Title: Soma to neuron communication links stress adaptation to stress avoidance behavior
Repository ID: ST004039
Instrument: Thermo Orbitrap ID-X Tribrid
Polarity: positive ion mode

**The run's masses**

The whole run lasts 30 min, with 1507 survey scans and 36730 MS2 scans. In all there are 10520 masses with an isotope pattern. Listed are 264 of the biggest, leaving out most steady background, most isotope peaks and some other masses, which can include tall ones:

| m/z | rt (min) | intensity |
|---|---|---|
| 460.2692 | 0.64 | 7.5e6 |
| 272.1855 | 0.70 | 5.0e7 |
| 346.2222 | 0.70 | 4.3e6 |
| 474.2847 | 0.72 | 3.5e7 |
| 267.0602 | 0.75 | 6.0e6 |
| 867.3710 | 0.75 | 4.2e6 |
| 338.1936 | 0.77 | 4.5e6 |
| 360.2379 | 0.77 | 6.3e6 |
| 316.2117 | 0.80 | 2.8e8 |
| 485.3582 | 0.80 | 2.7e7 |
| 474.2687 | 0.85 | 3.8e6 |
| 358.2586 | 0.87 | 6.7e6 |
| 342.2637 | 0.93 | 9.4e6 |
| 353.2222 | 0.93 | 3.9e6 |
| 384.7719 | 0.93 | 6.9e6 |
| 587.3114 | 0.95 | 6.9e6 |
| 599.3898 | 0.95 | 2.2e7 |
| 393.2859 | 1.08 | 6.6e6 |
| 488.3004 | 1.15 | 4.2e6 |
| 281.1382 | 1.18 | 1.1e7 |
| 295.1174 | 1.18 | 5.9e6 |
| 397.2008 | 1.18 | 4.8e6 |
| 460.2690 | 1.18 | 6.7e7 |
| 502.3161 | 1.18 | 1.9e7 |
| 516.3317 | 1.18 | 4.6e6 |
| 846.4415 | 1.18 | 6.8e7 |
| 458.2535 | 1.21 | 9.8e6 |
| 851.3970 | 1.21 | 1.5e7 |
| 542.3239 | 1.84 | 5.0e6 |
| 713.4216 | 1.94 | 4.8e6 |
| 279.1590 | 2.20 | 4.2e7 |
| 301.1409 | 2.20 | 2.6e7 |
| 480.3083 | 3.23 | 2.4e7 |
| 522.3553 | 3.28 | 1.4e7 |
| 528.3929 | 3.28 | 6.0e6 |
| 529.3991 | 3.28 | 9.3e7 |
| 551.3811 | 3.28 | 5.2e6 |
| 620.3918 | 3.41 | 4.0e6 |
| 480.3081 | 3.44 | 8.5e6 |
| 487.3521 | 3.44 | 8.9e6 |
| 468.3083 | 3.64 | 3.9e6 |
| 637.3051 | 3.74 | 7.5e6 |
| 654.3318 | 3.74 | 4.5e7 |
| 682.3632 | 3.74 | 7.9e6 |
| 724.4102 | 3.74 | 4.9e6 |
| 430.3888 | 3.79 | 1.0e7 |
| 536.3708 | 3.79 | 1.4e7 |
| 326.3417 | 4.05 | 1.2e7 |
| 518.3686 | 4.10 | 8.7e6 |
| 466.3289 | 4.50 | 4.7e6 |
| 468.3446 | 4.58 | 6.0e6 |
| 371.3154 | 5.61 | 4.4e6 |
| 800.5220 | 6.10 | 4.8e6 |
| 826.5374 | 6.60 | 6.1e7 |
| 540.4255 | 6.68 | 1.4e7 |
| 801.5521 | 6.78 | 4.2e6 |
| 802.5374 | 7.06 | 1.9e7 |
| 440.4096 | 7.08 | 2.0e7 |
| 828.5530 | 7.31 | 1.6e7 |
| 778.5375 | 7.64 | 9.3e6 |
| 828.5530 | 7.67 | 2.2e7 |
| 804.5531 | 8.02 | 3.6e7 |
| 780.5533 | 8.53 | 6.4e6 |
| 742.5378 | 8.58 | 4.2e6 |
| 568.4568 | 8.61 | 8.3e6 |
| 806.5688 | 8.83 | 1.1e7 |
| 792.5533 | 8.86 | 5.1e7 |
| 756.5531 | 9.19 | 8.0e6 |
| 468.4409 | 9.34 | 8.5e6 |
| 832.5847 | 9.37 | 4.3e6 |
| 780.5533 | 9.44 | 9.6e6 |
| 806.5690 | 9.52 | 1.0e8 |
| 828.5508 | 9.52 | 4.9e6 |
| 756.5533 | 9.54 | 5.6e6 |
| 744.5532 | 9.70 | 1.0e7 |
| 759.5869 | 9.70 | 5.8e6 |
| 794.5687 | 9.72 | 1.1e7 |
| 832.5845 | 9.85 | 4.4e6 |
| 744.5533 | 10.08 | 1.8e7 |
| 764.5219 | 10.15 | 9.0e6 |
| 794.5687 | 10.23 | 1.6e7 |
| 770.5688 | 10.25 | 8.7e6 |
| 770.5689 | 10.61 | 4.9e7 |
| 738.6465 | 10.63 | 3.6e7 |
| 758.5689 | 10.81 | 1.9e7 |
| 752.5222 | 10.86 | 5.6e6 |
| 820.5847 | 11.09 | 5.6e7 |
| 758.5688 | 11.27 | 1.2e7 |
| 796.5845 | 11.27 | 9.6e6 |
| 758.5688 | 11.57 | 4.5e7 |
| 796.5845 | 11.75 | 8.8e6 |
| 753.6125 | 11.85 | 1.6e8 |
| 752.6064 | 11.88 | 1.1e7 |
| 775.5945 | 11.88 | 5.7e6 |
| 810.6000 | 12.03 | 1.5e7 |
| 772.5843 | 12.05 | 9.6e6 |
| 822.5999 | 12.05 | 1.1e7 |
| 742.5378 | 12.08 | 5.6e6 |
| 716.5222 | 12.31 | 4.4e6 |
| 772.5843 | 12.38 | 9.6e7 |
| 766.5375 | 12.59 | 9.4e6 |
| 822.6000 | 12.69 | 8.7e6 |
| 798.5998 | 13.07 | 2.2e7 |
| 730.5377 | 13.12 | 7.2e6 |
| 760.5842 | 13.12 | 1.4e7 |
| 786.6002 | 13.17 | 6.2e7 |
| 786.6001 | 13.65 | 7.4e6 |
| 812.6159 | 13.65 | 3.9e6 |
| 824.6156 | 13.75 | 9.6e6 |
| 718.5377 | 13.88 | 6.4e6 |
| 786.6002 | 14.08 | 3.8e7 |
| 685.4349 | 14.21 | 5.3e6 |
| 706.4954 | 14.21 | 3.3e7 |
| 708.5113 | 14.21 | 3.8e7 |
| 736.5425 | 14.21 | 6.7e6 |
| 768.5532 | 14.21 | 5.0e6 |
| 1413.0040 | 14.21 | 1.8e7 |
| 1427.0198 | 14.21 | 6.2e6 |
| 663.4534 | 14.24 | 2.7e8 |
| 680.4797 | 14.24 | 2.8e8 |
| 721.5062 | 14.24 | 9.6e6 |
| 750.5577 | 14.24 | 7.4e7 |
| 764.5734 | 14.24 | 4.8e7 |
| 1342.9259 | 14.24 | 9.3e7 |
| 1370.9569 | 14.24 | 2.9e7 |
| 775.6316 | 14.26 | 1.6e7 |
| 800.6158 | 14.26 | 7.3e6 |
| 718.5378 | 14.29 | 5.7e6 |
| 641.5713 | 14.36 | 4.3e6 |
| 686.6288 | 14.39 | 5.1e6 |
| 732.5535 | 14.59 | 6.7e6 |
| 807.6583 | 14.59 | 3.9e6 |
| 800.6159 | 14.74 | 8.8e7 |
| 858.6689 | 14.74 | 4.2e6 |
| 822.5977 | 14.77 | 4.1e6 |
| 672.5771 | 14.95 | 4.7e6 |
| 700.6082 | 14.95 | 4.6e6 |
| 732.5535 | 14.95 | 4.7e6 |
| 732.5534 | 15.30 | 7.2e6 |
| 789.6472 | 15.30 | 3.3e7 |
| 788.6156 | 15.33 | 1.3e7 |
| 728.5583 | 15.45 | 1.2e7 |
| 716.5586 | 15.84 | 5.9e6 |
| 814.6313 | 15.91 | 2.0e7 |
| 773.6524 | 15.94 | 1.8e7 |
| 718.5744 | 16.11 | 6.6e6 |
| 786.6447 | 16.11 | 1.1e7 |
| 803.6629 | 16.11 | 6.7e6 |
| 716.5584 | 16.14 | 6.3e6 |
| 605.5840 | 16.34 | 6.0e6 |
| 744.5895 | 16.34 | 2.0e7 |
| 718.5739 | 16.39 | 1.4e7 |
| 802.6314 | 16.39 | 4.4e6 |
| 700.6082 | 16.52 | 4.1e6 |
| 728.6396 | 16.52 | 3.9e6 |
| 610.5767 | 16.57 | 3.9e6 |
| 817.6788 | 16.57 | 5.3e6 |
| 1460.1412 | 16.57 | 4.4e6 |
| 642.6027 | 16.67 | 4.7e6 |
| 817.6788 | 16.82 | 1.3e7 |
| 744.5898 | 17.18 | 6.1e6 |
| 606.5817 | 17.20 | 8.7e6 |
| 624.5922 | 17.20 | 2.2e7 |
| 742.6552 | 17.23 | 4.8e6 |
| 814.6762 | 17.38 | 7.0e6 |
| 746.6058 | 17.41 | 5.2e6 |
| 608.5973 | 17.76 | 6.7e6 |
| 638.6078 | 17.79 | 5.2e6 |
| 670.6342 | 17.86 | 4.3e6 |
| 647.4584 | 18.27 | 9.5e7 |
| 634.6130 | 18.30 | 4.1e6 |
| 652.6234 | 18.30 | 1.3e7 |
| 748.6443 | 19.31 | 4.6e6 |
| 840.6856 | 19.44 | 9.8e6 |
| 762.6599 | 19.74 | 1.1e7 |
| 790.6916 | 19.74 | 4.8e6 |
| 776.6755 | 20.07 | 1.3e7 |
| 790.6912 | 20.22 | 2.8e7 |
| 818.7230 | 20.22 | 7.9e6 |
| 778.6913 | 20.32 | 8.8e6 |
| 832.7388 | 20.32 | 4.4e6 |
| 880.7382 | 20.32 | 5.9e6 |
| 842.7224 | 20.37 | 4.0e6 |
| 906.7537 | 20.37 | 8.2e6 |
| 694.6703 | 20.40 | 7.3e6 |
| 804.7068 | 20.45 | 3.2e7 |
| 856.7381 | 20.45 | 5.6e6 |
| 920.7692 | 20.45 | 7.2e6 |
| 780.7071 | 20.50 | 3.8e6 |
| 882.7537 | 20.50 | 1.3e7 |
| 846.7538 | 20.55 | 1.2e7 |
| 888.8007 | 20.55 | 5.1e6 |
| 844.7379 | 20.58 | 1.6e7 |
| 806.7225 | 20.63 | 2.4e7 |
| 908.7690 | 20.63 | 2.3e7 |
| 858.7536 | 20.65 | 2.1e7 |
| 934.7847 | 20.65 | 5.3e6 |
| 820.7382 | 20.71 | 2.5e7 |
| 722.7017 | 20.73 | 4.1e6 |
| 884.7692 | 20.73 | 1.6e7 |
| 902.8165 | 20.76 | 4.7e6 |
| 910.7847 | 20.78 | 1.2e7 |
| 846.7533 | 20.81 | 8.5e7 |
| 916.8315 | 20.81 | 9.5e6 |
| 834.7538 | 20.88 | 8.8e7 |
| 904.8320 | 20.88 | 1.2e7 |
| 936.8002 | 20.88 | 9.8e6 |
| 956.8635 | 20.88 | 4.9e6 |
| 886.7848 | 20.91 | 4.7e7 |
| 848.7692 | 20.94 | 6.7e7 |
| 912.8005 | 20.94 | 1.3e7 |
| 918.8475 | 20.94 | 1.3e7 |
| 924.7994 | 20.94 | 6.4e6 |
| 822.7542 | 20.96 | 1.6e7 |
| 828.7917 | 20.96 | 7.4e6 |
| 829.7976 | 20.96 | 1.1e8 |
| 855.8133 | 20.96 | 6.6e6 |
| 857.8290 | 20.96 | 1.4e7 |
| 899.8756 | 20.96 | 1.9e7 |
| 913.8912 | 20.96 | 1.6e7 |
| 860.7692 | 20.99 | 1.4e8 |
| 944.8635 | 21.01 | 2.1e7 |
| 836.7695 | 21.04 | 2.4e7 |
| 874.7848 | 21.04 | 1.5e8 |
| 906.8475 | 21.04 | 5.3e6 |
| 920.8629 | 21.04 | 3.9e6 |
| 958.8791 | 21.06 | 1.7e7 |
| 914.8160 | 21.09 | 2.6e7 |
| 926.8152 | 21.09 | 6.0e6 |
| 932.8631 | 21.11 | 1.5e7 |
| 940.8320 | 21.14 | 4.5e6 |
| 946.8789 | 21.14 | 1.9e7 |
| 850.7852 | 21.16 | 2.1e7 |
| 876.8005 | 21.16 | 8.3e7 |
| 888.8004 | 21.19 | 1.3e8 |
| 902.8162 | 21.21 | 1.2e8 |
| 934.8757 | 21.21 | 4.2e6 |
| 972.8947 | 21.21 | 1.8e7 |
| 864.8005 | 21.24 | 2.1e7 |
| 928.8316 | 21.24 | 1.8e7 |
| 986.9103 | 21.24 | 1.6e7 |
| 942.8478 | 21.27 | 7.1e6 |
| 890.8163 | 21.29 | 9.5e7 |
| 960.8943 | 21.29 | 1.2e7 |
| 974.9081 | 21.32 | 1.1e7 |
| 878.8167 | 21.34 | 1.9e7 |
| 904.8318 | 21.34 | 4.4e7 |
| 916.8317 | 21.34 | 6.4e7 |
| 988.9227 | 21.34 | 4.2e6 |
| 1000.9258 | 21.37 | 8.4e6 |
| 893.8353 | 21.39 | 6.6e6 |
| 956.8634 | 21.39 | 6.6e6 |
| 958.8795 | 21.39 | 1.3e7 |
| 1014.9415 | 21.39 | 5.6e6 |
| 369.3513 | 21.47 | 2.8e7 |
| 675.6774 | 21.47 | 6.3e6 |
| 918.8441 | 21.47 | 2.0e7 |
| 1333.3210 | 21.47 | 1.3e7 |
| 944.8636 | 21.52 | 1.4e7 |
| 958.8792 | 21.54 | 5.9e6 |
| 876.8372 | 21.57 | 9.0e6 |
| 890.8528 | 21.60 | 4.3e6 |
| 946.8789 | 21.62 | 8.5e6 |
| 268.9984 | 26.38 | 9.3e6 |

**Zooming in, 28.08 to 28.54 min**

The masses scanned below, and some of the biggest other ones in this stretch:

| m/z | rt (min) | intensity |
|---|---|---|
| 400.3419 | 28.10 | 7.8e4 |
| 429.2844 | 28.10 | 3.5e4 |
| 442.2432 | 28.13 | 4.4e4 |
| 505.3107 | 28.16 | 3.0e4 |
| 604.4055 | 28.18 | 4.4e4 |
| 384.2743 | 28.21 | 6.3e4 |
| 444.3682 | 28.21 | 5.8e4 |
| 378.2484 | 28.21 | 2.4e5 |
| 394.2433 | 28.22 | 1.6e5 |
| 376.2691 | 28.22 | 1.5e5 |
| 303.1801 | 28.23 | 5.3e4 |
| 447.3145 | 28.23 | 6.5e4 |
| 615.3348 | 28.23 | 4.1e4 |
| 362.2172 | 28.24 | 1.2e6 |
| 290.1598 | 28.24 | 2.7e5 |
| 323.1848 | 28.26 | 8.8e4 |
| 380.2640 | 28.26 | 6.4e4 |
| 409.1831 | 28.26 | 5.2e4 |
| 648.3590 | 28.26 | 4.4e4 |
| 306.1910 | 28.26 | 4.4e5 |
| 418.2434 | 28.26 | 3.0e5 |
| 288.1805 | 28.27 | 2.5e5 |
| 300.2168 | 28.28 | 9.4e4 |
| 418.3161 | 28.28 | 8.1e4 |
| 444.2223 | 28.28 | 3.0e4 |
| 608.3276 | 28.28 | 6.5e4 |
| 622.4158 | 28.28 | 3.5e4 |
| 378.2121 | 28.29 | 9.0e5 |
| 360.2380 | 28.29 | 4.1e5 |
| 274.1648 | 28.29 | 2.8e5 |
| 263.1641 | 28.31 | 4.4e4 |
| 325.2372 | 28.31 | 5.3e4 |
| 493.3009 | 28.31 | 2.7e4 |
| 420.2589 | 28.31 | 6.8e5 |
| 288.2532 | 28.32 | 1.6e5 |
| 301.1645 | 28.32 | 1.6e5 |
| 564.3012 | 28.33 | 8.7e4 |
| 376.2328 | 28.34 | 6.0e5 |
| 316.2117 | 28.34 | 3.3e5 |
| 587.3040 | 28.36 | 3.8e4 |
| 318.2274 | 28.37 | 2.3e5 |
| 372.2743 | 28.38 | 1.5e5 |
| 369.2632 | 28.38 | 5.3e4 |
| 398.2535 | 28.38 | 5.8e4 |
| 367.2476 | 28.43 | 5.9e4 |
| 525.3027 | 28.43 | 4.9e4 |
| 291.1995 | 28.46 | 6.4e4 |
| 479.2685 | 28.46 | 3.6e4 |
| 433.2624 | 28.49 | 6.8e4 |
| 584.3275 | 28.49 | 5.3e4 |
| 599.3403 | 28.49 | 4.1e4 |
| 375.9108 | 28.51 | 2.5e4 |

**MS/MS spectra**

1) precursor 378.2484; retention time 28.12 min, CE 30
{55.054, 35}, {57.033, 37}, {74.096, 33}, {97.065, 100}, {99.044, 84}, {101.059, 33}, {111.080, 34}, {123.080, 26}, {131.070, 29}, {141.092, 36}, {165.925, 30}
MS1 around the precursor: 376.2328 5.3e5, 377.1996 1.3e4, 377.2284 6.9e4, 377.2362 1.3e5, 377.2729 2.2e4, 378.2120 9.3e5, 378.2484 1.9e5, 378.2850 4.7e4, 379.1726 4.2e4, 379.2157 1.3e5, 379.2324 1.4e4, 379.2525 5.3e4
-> Composition C18H36NO7+; not identified further.
Peak assignments:
m/z 131.070 C6H11O3+
m/z 123.080 C8H11O+
m/z 111.080 C7H11O+
m/z 101.059 C5H9O2+
m/z 99.044 C5H7O2+
m/z 97.065 C6H9O+
m/z 57.033 C3H5O+
m/z 55.054 C4H7+

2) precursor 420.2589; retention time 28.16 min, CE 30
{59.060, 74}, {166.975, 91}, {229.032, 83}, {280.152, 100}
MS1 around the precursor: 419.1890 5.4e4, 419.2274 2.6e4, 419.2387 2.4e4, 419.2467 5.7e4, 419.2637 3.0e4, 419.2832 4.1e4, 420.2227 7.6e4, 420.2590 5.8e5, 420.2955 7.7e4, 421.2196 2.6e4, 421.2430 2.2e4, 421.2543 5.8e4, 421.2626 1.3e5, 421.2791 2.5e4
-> Ion formula probably C20H38NO8+. This scan alone may not settle the call. Some main peaks are unassigned, so the spectrum may be mixed.

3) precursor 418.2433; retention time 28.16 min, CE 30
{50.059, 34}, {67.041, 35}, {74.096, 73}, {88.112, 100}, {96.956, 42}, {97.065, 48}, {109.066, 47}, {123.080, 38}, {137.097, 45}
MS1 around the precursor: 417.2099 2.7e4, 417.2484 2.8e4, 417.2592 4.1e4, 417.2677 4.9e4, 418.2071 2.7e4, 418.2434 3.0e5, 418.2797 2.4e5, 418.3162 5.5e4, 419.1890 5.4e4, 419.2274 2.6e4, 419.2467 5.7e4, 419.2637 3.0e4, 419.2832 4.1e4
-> Ion formula probably C20H36NO8+. This ion alone may not settle the call. The spectrum may be mixed.
Peak assignments:
m/z 123.080 C8H11O+
m/z 97.065 C6H9O+
m/z 88.112 C5H14N+
m/z 74.096 C4H12N+

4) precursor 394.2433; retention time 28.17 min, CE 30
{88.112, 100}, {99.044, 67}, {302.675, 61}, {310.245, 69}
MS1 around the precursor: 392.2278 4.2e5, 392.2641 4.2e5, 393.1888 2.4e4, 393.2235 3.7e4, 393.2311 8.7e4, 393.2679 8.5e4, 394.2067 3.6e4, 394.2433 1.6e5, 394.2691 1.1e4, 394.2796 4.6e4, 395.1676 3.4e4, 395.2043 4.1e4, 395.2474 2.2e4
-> Ion formula probably C18H36NO8+. This ion alone may not settle the call.
Peak assignments:
m/z 99.044 C5H7O2+
m/z 88.112 C5H14N+

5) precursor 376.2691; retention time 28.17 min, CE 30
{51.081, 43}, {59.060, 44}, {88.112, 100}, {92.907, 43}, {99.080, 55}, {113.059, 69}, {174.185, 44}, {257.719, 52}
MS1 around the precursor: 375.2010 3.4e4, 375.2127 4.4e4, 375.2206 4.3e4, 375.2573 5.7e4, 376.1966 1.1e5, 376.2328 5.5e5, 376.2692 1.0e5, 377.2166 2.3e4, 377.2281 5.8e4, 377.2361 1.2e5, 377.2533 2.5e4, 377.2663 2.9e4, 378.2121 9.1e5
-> Ion formula probably C19H38NO6+. This scan alone may not settle the call. The spectrum may be mixed.
Peak assignments:
m/z 174.185 C10H24NO+
m/z 113.059 C6H9O2+
m/z 99.080 C6H11O+
m/z 88.112 C5H14N+

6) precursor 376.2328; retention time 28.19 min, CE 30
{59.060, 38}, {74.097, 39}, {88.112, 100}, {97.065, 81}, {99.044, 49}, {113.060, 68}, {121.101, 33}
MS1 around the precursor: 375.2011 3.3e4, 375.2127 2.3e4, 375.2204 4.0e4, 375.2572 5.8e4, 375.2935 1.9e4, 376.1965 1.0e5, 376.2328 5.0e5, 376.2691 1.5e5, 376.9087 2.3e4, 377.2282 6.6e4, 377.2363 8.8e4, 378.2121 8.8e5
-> Ion formula probably C18H34NO7+.
Peak assignments:
m/z 121.101 C9H13+
m/z 113.060 C6H9O2+
m/z 99.044 C5H7O2+
m/z 97.065 C6H9O+
m/z 88.112 C5H14N+
m/z 74.097 C4H12N+

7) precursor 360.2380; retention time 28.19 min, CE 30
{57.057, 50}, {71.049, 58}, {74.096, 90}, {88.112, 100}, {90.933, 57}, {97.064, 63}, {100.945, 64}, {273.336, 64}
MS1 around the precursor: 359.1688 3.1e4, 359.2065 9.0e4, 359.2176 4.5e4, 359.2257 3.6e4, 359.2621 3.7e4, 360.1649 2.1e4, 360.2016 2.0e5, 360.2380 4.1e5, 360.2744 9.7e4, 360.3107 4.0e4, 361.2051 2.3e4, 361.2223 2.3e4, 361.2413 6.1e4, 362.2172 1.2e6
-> Ion formula probably C18H34NO6+. This scan alone may not settle the call.
Peak assignments:
m/z 97.064 C6H9O+
m/z 88.112 C5H14N+
m/z 74.096 C4H12N+
m/z 71.049 C4H7O+

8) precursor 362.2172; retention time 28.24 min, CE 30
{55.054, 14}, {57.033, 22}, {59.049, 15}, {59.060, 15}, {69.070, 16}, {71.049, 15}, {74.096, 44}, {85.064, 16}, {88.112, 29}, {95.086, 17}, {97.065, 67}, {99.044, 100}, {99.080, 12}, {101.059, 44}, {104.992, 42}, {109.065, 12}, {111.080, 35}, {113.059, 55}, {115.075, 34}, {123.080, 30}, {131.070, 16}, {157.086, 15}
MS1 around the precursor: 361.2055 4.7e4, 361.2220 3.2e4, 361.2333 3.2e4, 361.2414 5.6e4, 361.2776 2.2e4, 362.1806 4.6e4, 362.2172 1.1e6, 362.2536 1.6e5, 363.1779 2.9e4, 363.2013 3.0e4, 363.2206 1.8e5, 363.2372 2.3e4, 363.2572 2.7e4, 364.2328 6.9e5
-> Composition C17H32NO7+; not identified further.
Peak assignments:
m/z 157.086 C8H13O3+
m/z 131.070 C6H11O3+
m/z 123.080 C8H11O+
m/z 115.075 C6H11O2+
m/z 113.059 C6H9O2+
m/z 111.080 C7H11O+
m/z 109.065 C7H9O+
m/z 101.059 C5H9O2+
m/z 99.080 C6H11O+
m/z 99.044 C5H7O2+
m/z 97.065 C6H9O+
m/z 95.086 C7H11+
m/z 85.064 C5H9O+
m/z 71.049 C4H7O+
m/z 69.070 C5H9+
m/z 59.049 C3H7O+
m/z 57.033 C3H5O+
m/z 55.054 C4H7+

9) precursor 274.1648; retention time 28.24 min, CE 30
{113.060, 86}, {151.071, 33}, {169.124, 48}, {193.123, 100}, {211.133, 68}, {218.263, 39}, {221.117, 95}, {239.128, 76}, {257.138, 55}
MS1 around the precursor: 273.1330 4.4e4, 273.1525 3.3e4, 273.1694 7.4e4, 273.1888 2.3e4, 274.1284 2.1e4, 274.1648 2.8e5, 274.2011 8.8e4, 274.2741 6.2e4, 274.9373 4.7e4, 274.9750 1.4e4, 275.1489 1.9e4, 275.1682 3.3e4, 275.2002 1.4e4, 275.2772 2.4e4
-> Ion C13H24NO5+, likely [M+NH4]+ of C13H20O5; structure open.
Peak assignments:
m/z 257.138 C13H21O5+
m/z 221.117 C13H17O3+
m/z 211.133 C12H19O3+
m/z 193.123 C12H17O2+
m/z 113.060 C6H9O2+

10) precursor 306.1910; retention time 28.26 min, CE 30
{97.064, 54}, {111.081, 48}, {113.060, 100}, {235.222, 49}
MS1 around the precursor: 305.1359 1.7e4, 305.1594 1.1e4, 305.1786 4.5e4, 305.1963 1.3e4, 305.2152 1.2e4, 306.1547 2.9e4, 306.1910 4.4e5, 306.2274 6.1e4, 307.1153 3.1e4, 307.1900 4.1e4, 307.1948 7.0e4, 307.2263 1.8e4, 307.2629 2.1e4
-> Composition C14H28NO6+; not identified further.
Peak assignments:
m/z 113.060 C6H9O2+
m/z 111.081 C7H11O+
m/z 97.064 C6H9O+

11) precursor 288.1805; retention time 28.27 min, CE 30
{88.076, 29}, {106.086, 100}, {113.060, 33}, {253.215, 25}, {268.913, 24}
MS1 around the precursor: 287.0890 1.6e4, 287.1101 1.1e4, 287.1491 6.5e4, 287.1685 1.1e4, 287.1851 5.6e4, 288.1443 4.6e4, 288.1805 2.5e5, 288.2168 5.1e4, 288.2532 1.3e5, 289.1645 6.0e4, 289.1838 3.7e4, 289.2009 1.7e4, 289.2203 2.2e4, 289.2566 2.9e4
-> Composition C14H26NO5+; not identified further.
Peak assignments:
m/z 113.060 C6H9O2+
m/z 106.086 C4H12NO2+
m/z 88.076 C4H10NO+

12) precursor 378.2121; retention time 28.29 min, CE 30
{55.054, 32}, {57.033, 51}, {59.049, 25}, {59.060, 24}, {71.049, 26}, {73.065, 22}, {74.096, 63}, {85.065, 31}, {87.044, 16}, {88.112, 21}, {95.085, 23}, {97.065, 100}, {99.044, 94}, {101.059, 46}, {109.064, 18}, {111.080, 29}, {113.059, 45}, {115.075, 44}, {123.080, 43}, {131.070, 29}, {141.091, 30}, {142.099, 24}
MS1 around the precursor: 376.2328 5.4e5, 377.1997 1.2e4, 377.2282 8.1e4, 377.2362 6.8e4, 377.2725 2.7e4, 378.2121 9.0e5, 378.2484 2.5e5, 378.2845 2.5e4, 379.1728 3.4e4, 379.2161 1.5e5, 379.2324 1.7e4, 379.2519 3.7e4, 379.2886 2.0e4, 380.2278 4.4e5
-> Composition C17H32NO8+; not identified further.
Peak assignments:
m/z 141.091 C8H13O2+
m/z 131.070 C6H11O3+
m/z 123.080 C8H11O+
m/z 115.075 C6H11O2+
m/z 113.059 C6H9O2+
m/z 111.080 C7H11O+
m/z 109.064 C7H9O+
m/z 101.059 C5H9O2+
m/z 99.044 C5H7O2+
m/z 97.065 C6H9O+
m/z 95.085 C7H11+
m/z 87.044 C4H7O2+
m/z 85.065 C5H9O+
m/z 73.065 C4H9O+
m/z 71.049 C4H7O+
m/z 59.049 C3H7O+
m/z 57.033 C3H5O+
m/z 55.054 C4H7+

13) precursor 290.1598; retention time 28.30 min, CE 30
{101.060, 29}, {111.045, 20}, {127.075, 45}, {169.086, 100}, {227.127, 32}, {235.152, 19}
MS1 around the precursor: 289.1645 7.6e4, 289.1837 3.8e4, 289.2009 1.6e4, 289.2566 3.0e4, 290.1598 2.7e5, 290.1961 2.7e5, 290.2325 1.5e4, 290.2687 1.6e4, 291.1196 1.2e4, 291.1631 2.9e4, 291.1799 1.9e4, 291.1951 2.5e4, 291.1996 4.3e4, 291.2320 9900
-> Composition C13H24NO6+; not identified further.
Peak assignments:
m/z 227.127 C12H19O4+
m/z 169.086 C9H13O3+
m/z 127.075 C7H11O2+
m/z 111.045 C6H7O2+
m/z 101.060 C5H9O2+

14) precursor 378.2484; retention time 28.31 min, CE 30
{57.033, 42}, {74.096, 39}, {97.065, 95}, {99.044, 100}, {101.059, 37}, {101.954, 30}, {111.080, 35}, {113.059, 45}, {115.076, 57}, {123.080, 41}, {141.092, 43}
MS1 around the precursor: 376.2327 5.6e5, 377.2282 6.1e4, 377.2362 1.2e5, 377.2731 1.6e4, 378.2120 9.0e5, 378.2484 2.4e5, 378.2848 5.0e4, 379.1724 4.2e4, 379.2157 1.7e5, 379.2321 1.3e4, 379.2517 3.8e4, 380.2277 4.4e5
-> Composition C18H36NO7+; not identified further.
Peak assignments:
m/z 123.080 C8H11O+
m/z 115.076 C6H11O2+
m/z 113.059 C6H9O2+
m/z 111.080 C7H11O+
m/z 101.059 C5H9O2+
m/z 99.044 C5H7O2+
m/z 97.065 C6H9O+
m/z 57.033 C3H5O+

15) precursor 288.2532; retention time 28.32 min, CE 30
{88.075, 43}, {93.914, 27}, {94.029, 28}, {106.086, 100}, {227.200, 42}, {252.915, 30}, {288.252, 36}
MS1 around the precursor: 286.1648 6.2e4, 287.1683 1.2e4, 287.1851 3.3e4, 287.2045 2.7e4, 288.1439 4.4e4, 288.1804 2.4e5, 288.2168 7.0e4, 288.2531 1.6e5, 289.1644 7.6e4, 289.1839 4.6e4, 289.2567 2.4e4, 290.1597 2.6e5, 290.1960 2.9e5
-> [M+H]+ of C16H33NO3: Lauryl diethanolamide, CCCCCCCCCCCC(=O)N(CCO)CCO, or an isomer much like it.
Chance of each structure for C16H33NO3 [M+H]+:
Lauryl diethanolamide, CCCCCCCCCCCC(=O)N(CCO)CCO: 0.15
other: 0.85
Peak assignments:
m/z 288.252 precursor
m/z 227.200 C14H27O2+
m/z 106.086 C4H12NO2+
m/z 88.075 C4H10NO+

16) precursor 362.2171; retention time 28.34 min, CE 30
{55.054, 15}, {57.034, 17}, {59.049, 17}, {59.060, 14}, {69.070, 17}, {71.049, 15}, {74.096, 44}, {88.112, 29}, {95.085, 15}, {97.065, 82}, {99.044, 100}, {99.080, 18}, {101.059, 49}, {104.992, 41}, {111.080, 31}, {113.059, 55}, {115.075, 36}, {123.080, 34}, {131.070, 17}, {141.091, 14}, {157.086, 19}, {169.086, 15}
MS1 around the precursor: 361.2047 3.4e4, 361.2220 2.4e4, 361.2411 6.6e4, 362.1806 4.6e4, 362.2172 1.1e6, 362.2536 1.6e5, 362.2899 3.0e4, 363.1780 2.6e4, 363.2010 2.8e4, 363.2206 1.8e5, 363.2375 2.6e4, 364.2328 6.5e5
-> Composition C17H32NO7+; not identified further.
Peak assignments:
m/z 169.086 C9H13O3+
m/z 157.086 C8H13O3+
m/z 141.091 C8H13O2+
m/z 131.070 C6H11O3+
m/z 123.080 C8H11O+
m/z 115.075 C6H11O2+
m/z 113.059 C6H9O2+
m/z 111.080 C7H11O+
m/z 101.059 C5H9O2+
m/z 99.080 C6H11O+
m/z 99.044 C5H7O2+
m/z 97.065 C6H9O+
m/z 95.085 C7H11+
m/z 71.049 C4H7O+
m/z 69.070 C5H9+
m/z 59.049 C3H7O+
m/z 57.034 C3H5O+
m/z 55.054 C4H7+

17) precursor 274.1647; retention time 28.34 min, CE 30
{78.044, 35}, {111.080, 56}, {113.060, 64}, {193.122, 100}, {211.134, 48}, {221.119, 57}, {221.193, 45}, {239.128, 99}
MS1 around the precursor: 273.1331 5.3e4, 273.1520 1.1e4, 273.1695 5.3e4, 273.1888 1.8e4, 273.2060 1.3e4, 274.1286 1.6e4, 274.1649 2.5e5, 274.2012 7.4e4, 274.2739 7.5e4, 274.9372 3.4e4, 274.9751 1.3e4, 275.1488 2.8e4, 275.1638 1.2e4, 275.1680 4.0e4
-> Ion C13H24NO5+, likely [M+NH4]+ of C13H20O5; structure open.
Peak assignments:
m/z 239.128 C13H19O4+
m/z 193.122 C12H17O2+
m/z 113.060 C6H9O2+
m/z 111.080 C7H11O+

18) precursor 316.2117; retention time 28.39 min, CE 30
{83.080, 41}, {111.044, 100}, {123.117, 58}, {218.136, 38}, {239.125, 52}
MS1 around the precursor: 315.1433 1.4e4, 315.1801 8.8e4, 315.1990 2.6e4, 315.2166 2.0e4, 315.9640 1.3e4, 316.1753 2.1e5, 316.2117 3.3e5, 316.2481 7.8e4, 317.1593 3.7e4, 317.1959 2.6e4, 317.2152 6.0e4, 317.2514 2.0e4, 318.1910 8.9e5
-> Composition C16H30NO5+; not identified further.
Peak assignments:
m/z 123.117 C9H15+
m/z 111.044 C6H7O2+

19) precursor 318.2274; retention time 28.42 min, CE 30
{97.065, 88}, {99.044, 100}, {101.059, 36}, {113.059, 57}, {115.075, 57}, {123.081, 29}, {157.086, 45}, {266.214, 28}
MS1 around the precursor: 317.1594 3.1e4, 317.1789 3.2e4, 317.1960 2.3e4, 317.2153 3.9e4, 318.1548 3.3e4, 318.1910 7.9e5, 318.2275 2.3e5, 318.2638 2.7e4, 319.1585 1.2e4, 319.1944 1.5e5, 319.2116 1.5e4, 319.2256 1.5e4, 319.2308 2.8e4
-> Ion formula probably C16H32NO5+. The spectrum may be mixed.
Peak assignments:
m/z 157.086 C8H13O3+
m/z 123.081 C8H11O+
m/z 115.075 C6H11O2+
m/z 113.059 C6H9O2+
m/z 101.059 C5H9O2+
m/z 99.044 C5H7O2+
m/z 97.065 C6H9O+

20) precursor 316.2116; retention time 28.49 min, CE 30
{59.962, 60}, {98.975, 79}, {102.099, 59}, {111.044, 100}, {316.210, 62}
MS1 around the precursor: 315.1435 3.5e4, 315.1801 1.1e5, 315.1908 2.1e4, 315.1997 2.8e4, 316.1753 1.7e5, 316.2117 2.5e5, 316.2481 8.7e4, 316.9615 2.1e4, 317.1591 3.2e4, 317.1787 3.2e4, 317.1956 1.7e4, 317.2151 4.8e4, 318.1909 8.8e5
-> Ion formula probably C16H30NO5+. This scan alone may not settle the call. Some main peaks are unassigned, so the spectrum may be mixed. The spectrum may be mixed.

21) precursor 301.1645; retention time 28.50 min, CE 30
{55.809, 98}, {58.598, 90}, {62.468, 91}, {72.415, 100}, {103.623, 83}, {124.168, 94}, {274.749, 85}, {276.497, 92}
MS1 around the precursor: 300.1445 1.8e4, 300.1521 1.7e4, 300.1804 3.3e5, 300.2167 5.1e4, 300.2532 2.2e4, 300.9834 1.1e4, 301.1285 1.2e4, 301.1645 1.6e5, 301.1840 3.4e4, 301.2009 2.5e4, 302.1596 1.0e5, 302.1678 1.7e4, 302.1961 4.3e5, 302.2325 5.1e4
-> Ion formula probably C15H25O6+. This ion alone may not settle the call. Some main peaks are unassigned, so the spectrum may be mixed.

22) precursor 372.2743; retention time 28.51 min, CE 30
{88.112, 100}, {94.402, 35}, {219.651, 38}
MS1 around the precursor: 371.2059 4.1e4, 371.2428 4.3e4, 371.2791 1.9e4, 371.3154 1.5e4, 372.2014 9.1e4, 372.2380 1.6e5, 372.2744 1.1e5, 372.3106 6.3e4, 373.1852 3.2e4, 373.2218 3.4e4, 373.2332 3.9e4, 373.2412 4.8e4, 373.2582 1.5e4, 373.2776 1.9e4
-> Composition C20H38NO5+; not identified further. This scan alone may not settle the call. The spectrum may be mixed.
Peak assignments:
m/z 88.112 C5H14N+

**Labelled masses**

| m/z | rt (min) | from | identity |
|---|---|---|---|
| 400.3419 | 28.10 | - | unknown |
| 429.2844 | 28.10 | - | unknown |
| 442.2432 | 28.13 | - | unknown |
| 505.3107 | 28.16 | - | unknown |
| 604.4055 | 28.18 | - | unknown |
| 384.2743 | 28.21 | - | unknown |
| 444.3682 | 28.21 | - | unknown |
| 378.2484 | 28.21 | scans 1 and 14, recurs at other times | C18H36NO7+ (perhaps background, or a peak's tail) |
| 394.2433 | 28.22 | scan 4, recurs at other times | tentatively C18H36NO8+ (perhaps background, or a peak's tail) |
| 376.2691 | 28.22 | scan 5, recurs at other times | tentatively C19H38NO6+ (the spectrum may be mixed) (perhaps background, or a peak's tail) |
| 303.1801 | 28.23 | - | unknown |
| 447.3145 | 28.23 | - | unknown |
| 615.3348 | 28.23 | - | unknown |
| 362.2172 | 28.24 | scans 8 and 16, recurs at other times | C17H32NO7+ (perhaps background, or a peak's tail) |
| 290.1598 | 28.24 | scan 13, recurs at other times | C13H24NO6+ (perhaps background, or a peak's tail) |
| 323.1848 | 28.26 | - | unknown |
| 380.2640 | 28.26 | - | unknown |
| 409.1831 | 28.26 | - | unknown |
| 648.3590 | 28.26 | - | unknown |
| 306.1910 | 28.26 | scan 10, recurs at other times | C14H28NO6+ (perhaps background, or a peak's tail) |
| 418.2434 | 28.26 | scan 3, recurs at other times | tentatively C20H36NO8+ (the spectrum may be mixed) (perhaps background, or a peak's tail) |
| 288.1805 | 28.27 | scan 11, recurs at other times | C14H26NO5+ (perhaps background, or a peak's tail) |
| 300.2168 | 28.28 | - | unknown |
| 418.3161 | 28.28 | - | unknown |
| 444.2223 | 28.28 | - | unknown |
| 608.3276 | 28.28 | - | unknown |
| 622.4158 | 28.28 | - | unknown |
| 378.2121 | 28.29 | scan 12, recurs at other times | C17H32NO8+ (perhaps background, or a peak's tail) |
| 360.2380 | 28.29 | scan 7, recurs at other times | tentatively C18H34NO6+ (perhaps background, or a peak's tail) |
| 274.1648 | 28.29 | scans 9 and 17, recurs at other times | probably C13H20O5 [M+NH4]+ (perhaps background, or a peak's tail) |
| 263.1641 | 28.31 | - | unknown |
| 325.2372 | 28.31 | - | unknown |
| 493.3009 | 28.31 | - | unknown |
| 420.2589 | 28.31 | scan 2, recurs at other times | tentatively C20H38NO8+ (the spectrum may be mixed) (perhaps background, or a peak's tail) |
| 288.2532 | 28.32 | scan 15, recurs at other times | Lauryl diethanolamide or an isomer, C16H33NO3 [M+H]+, usually a lab contaminant (perhaps background, or a peak's tail) |
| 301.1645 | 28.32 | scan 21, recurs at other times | tentatively C15H25O6+ (the spectrum may be mixed) (perhaps background, or a peak's tail) |
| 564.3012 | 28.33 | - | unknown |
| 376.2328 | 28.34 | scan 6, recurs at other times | tentatively C18H34NO7+ (perhaps background, or a peak's tail) |
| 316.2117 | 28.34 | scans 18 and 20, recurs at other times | C16H30NO5+ (perhaps background, or a peak's tail) |
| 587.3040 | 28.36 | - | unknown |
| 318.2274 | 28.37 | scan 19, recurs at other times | tentatively C16H32NO5+ (the spectrum may be mixed) (perhaps background, or a peak's tail) |
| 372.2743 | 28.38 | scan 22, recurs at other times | probably C20H38NO5+ (the spectrum may be mixed) (perhaps background, or a peak's tail) |
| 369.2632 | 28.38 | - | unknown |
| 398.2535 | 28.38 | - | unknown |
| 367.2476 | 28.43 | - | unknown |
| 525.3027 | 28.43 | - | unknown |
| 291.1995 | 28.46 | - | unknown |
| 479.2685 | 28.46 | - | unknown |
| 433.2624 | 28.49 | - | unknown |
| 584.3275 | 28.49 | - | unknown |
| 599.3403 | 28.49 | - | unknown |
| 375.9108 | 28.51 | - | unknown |